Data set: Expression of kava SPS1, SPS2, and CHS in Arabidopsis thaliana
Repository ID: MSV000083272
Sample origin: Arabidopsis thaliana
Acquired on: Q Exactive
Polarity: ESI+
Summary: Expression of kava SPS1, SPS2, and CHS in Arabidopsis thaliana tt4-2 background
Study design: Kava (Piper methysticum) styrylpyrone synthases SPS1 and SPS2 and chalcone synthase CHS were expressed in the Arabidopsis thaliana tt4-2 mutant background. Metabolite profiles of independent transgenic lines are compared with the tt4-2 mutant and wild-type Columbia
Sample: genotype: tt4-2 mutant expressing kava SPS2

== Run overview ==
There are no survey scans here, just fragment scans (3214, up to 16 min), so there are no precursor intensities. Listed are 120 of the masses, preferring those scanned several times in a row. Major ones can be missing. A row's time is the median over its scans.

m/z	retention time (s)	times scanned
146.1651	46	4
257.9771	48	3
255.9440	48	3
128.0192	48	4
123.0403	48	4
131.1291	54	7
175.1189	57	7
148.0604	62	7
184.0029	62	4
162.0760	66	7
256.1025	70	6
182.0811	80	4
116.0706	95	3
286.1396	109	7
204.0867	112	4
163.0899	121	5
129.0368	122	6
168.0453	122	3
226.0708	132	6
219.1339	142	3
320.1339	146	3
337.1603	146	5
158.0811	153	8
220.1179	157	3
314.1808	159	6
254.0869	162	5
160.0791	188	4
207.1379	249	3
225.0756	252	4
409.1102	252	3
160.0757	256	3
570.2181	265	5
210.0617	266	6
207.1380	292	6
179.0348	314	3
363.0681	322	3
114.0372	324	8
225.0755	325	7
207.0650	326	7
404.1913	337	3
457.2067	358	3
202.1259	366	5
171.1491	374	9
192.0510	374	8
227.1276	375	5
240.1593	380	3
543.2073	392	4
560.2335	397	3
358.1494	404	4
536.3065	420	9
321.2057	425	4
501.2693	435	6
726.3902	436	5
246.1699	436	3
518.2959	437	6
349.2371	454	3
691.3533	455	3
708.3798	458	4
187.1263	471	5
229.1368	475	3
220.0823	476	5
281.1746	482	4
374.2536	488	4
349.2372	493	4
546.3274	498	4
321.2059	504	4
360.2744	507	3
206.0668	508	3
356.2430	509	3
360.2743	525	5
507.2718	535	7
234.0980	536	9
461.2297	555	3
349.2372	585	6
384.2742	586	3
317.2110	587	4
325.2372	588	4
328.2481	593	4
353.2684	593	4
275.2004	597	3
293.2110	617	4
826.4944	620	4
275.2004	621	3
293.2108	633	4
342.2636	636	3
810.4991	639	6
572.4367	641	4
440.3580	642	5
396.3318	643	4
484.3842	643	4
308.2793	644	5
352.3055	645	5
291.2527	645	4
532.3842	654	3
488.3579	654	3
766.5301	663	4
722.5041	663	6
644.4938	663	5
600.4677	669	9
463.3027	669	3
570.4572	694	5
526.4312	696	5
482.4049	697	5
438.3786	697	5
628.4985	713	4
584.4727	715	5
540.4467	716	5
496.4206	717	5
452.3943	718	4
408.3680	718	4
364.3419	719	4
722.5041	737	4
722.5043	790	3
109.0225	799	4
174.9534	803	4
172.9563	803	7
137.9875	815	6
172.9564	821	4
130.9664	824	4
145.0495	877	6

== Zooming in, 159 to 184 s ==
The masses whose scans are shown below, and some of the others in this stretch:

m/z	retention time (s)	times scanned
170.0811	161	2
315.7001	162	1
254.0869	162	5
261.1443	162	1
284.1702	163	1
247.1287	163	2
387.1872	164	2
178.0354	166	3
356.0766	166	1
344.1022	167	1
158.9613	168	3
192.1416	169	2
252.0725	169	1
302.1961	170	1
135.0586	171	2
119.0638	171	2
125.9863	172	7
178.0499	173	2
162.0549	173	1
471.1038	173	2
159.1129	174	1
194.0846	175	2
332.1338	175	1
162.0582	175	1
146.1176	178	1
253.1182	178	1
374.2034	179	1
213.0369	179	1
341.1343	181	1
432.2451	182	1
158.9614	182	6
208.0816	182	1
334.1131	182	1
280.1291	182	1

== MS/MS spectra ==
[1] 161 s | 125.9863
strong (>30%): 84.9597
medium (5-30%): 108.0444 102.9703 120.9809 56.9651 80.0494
Probably not a sample metabolite as such: calcium adduct ion, CaC3H4NO2+.

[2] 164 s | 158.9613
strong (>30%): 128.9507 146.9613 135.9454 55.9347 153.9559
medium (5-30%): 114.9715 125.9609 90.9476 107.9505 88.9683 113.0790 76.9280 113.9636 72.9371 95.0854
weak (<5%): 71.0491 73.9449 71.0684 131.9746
Likely salt cluster ion.

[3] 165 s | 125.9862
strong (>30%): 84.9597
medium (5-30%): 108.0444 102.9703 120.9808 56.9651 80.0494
Probably not a sample metabolite as such: calcium adduct ion, CaC3H4NO2+.

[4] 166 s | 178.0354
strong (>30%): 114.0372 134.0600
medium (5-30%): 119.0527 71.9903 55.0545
[M+H]+ of C6H11NOS2, probably sulforaphane, C[S+]([O-])CCCCN=C=S. Class: Sulfoxides.
Possible structures for C6H11NOS2 [M+H]+ (probability):
sulforaphane, C[S+]([O-])CCCCN=C=S 88%
something else 12%
Fragment ions:
55.0545 = C4H7+
71.9903 = C2H2NS+
114.0372 = C5H8NS+ (CH4OS lost)
119.0527 = C5H11OS+ (CHNS lost)

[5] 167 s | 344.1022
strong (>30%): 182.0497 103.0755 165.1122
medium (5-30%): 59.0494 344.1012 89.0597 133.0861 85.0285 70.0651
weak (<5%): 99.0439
Candidate ion formulas, none certain: C11H24NO7P2+, score 0.16. Neutral losses: C6H10O5 to 182.0497. Fragments with one fitting formula: 165.1122 C7H17O4+, 133.0861 C6H13O3+, 103.0755 C5H11O2+, 89.0597 C4H9O2+, 85.0285 C4H5O2+, 70.0651 C4H8N+, 59.0494 C3H7O+.

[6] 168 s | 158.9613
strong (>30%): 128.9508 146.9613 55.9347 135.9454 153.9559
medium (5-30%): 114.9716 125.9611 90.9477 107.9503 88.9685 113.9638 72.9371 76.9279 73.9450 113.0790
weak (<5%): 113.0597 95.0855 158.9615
Likely salt cluster ion.

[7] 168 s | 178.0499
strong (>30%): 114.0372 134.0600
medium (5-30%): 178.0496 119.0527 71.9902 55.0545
C9H8NO3+; most likely C9H7NO3 as [M+H]+. No structure assigned. Much of the strong signal is not assigned to this ion.

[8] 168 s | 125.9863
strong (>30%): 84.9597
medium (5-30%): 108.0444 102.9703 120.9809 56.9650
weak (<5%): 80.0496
Probably not a sample metabolite as such: calcium adduct ion, CaC3H4NO2+.

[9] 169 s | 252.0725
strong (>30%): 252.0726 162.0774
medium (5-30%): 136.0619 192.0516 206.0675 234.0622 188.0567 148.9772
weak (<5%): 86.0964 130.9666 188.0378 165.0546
[M+H]+ of C9H9N5O4; best candidate, uncertain: 2-(9H-purin-6-ylamino)butanedioic acid, O=C(O)CC(Nc1ncnc2[nH]cnc12)C(=O)O. Class: Carboxylic acids and derivatives.
Possible structures for C9H9N5O4 [M+H]+ (probability):
2-(9H-purin-6-ylamino)butanedioic acid, O=C(O)CC(Nc1ncnc2[nH]cnc12)C(=O)O 69%
something else 31%
Fragment ions:
136.0619 = C5H6N5+
162.0774 = C7H8N5+ (C2H2O4 lost)
188.0567 = C8H6N5O+ (CH2O2 + H2O lost)
192.0516 = C7H6N5O2+ (C2H4O2 lost)
206.0675 = C8H8N5O2+ (CH2O2 lost)
234.0622 = C9H8N5O3+ (H2O lost)
252.0726 = C9H10N5O4+ (precursor)

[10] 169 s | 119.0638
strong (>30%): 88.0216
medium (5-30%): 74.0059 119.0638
[M+H]+ of C4H10N2S; best candidate, uncertain: 1,1,3-Trimethyl-2-thiourea, CNC(=S)N(C)C. Class: Thioureas.
Possible structures for C4H10N2S [M+H]+ (probability):
1,1,3-Trimethyl-2-thiourea, CNC(=S)N(C)C 60%
something else 40%
Fragment ions:
74.0059 = C2H4NS+ (C2H7N lost)
88.0216 = C3H6NS+ (CH5N lost)
119.0638 = C4H11N2S+ (precursor)

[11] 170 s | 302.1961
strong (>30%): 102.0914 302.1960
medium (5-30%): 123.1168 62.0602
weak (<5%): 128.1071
[M+H]+ of C15H27NO5; best candidate, uncertain: CC1(C)CC(OC(=O)CCC(=O)O)CC(C)(C)N1CCO.
Possible structures for C15H27NO5 [M+H]+ (probability):
CC1(C)CC(OC(=O)CCC(=O)O)CC(C)(C)N1CCO 65%
CC1(C)CC(O)CC(C)(C)N1CCOC(=O)CCC(=O)O 5%
CCON1C(C)(C)CC(OC(=O)CCC(=O)O)CC1(C)C 4%
CC(O)N1C(C)(C)CC(OC(=O)CCC(=O)O)CC1(C)C 3%
something else 23%
Fragment ions:
62.0602 = C2H8NO+
102.0914 = C5H12NO+
123.1168 = C9H15+
128.1071 = C7H14NO+
302.1960 = C15H28NO5+ (precursor)

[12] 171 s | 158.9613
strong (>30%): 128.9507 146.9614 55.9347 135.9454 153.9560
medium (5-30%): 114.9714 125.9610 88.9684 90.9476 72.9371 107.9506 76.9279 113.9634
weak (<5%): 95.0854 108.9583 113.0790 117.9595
Likely salt cluster ion.

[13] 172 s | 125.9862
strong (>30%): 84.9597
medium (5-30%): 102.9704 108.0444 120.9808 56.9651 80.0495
Probably not a sample metabolite as such: calcium adduct ion, CaC3H4NO2+.

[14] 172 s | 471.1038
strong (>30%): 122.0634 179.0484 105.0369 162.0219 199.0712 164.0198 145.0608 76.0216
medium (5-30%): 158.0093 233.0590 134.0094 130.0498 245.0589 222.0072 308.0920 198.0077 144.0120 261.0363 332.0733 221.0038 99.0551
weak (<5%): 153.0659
Tentatively Iberin-glutathione, C[S+]([O-])CCCN=C(S)SCC(NC(=O)CCC(N)C(=O)O)C(=O)NCC(=O)O or a related isomer (C15H26N4O7S3, [M+H]+).
Possible structures for C15H26N4O7S3 [M+H]+ (probability):
Iberin-glutathione, C[S+]([O-])CCCN=C(S)SCC(NC(=O)CCC(N)C(=O)O)C(=O)NCC(=O)O 38%
something else 62%
Fragment ions:
76.0216 = C2H6NS+
99.0551 = C4H7N2O+
105.0369 = C4H9OS+
122.0634 = C4H12NOS+
130.0498 = C5H8NO3+
144.0120 = C5H6NO2S+
145.0608 = C5H9N2O3+
153.0659 = C7H9N2O2+
162.0219 = C5H8NO3S+
198.0077 = C4H8NO6S+
199.0712 = C8H11N2O4+
222.0072 = C6H8NO6S+
233.0590 = C8H13N2O4S+
245.0589 = C9H13N2O4S+
261.0363 = C9H13N2O3S2+
332.0733 = C12H18N3O4S2+

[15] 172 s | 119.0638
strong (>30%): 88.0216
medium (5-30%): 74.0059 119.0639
[M+H]+ of C4H10N2S; best candidate, uncertain: 1,1,3-Trimethyl-2-thiourea, CNC(=S)N(C)C. Class: Thioureas.
Possible structures for C4H10N2S [M+H]+ (probability):
1,1,3-Trimethyl-2-thiourea, CNC(=S)N(C)C 60%
something else 40%
Fragment ions:
74.0059 = C2H4NS+ (C2H7N lost)
88.0216 = C3H6NS+ (CH5N lost)
119.0639 = C4H11N2S+ (precursor)

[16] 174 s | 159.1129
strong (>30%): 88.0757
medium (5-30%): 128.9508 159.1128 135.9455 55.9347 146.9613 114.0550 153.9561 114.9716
[M+H]+ of C7H14N2O2, probably N-ethylmorpholine-4-carboxamide, CCNC(=O)N1CCOCC1. Class: Oxazinanes.
Possible structures for C7H14N2O2 [M+H]+ (probability):
N-ethylmorpholine-4-carboxamide, CCNC(=O)N1CCOCC1 74%
something else 26%
Fragment ions:
88.0757 = C4H10NO+ (C3H5NO lost)
114.0550 = C5H8NO2+ (C2H7N lost)
159.1128 = C7H15N2O2+ (precursor)

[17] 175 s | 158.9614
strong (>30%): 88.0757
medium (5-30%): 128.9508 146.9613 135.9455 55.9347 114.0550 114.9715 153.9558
Likely salt cluster ion.

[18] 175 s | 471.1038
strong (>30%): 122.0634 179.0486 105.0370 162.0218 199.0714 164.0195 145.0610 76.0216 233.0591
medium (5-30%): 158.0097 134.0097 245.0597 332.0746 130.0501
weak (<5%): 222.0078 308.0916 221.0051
Tentatively Iberin-glutathione, C[S+]([O-])CCCN=C(S)SCC(NC(=O)CCC(N)C(=O)O)C(=O)NCC(=O)O or a related isomer (C15H26N4O7S3, [M+H]+). Class: Carboxylic acids and derivatives.
Possible structures for C15H26N4O7S3 [M+H]+ (probability):
Iberin-glutathione, C[S+]([O-])CCCN=C(S)SCC(NC(=O)CCC(N)C(=O)O)C(=O)NCC(=O)O 38%
something else 62%
Fragment ions:
76.0216 = C2H6NS+
105.0370 = C4H9OS+
122.0634 = C4H12NOS+
130.0501 = C5H8NO3+
134.0097 = C4H8NS2+
145.0610 = C5H9N2O3+
158.0097 = C6H8NS2+
162.0218 = C5H8NO3S+
199.0714 = C8H11N2O4+
233.0591 = C8H13N2O4S+
245.0597 = C9H13N2O4S+

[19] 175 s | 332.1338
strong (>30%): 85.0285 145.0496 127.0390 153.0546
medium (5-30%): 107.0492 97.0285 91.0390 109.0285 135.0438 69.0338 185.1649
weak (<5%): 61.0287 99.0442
Tentatively O=C(O)Cc1ccc(OC2OC(CO)C(O)C(O)C2O)cc1 or a related isomer (C14H18O8, [M+NH4]+).
Possible structures for C14H18O8 [M+NH4]+ (probability):
O=C(O)Cc1ccc(OC2OC(CO)C(O)C(O)C2O)cc1 25%
O=C(Cc1ccc(O)cc1)OC1OC(CO)C(O)C(O)C1O (in silico) 5%
2-Hydroxyphenylacetic acid O-b-glucoside, O=C(O)Cc1ccccc1OC1OC(CO)C(O)C(O)C1O 4%
Mandelic acid O-Glucopyranoside, O=C(O)C(OC1OC(CO)C(O)C(O)C1O)c1ccccc1 4%
something else 62%
Fragment ions:
61.0287 = C2H5O2+
69.0338 = C4H5O+
85.0285 = C4H5O2+
91.0390 = C3H7O3+
97.0285 = C5H5O2+
99.0442 = C5H7O2+
107.0492 = C7H7O+
109.0285 = C6H5O2+
127.0390 = C6H7O3+
135.0438 = C8H7O2+
145.0496 = C6H9O4+
153.0546 = C8H9O3+

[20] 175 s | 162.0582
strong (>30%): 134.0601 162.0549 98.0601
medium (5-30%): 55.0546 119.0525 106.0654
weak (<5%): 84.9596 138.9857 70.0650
Fragments with one fitting formula: 98.0601 C5H8NO+, 55.0546 C4H7+.

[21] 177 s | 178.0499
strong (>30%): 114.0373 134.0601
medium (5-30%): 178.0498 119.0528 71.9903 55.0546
C9H8NO3+; most likely C9H7NO3 as [M+H]+. No structure assigned. Much of the strong signal is not assigned to this ion.

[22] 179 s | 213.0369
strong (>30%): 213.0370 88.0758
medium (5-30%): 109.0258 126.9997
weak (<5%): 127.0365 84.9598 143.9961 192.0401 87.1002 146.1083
C7H10NaO6+; most likely C7H10O6 as [M+Na]+. No structure assigned.

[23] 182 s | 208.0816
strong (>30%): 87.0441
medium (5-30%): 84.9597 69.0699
Elutes with scan 22, and together they fit one molecule, C7H10O6, as [M+Na]+ there and [M+NH4]+ here. That would make the ion C7H14NO6+.
Fragment ions:
69.0699 = C5H9+
87.0441 = C4H7O2+

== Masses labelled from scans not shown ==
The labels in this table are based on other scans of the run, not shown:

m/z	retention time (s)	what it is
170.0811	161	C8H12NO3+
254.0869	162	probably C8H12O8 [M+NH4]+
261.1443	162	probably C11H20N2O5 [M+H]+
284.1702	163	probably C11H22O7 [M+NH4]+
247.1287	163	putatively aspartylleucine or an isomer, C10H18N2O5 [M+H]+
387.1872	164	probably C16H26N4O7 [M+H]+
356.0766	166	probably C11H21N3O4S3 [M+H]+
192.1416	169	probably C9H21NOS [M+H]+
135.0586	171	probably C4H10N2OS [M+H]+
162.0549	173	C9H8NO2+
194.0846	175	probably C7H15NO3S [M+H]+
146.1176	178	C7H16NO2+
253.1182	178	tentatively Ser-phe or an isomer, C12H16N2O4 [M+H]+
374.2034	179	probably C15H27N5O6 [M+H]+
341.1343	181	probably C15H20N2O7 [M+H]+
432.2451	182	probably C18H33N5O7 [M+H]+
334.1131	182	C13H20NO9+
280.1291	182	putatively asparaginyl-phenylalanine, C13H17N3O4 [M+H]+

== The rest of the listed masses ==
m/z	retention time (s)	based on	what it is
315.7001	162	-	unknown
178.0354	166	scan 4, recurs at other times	likely sulforaphane, C6H11NOS2 [M+H]+ (perhaps background, or a peak's tail)
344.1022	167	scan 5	unknown
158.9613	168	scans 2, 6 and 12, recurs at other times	probably a salt cluster ion (perhaps background, or a peak's tail)
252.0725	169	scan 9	tentatively 2-(9H-purin-6-ylamino)butanedioic acid, C9H9N5O4 [M+H]+
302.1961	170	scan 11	tentatively CC1(C)CC(OC(=O)CCC(=O)O)CC(C)(C)N1CCO, C15H27NO5 [M+H]+, usually a lab contaminant
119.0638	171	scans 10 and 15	tentatively 1,1,3-Trimethyl-2-thiourea, C4H10N2S [M+H]+
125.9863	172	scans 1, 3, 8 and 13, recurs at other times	probably a calcium adduct ion (perhaps background, or a peak's tail)
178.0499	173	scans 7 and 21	probably C9H7NO3 [M+H]+ (the spectrum may be mixed)
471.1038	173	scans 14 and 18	tentatively Iberin-glutathione or an isomer, C15H26N4O7S3 [M+H]+
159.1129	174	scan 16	likely N-ethylmorpholine-4-carboxamide, C7H14N2O2 [M+H]+
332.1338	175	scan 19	tentatively O=C(O)Cc1ccc(OC2OC(CO)C(O)C(O)C2O)cc1 or an isomer, C14H18O8 [M+NH4]+
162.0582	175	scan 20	unknown
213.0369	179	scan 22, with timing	probably [M+Na]+ of the molecule that gives 208.0816 (C7H10O6)
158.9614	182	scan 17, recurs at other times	probably a salt cluster ion (perhaps background, or a peak's tail)
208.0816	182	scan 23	probably C7H10O6 [M+NH4]+

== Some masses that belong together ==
- At 182 s, 2 masses probably come from one molecule, C7H10O6: 208.0816 [M+NH4]+ and 213.0369 [M+Na]+.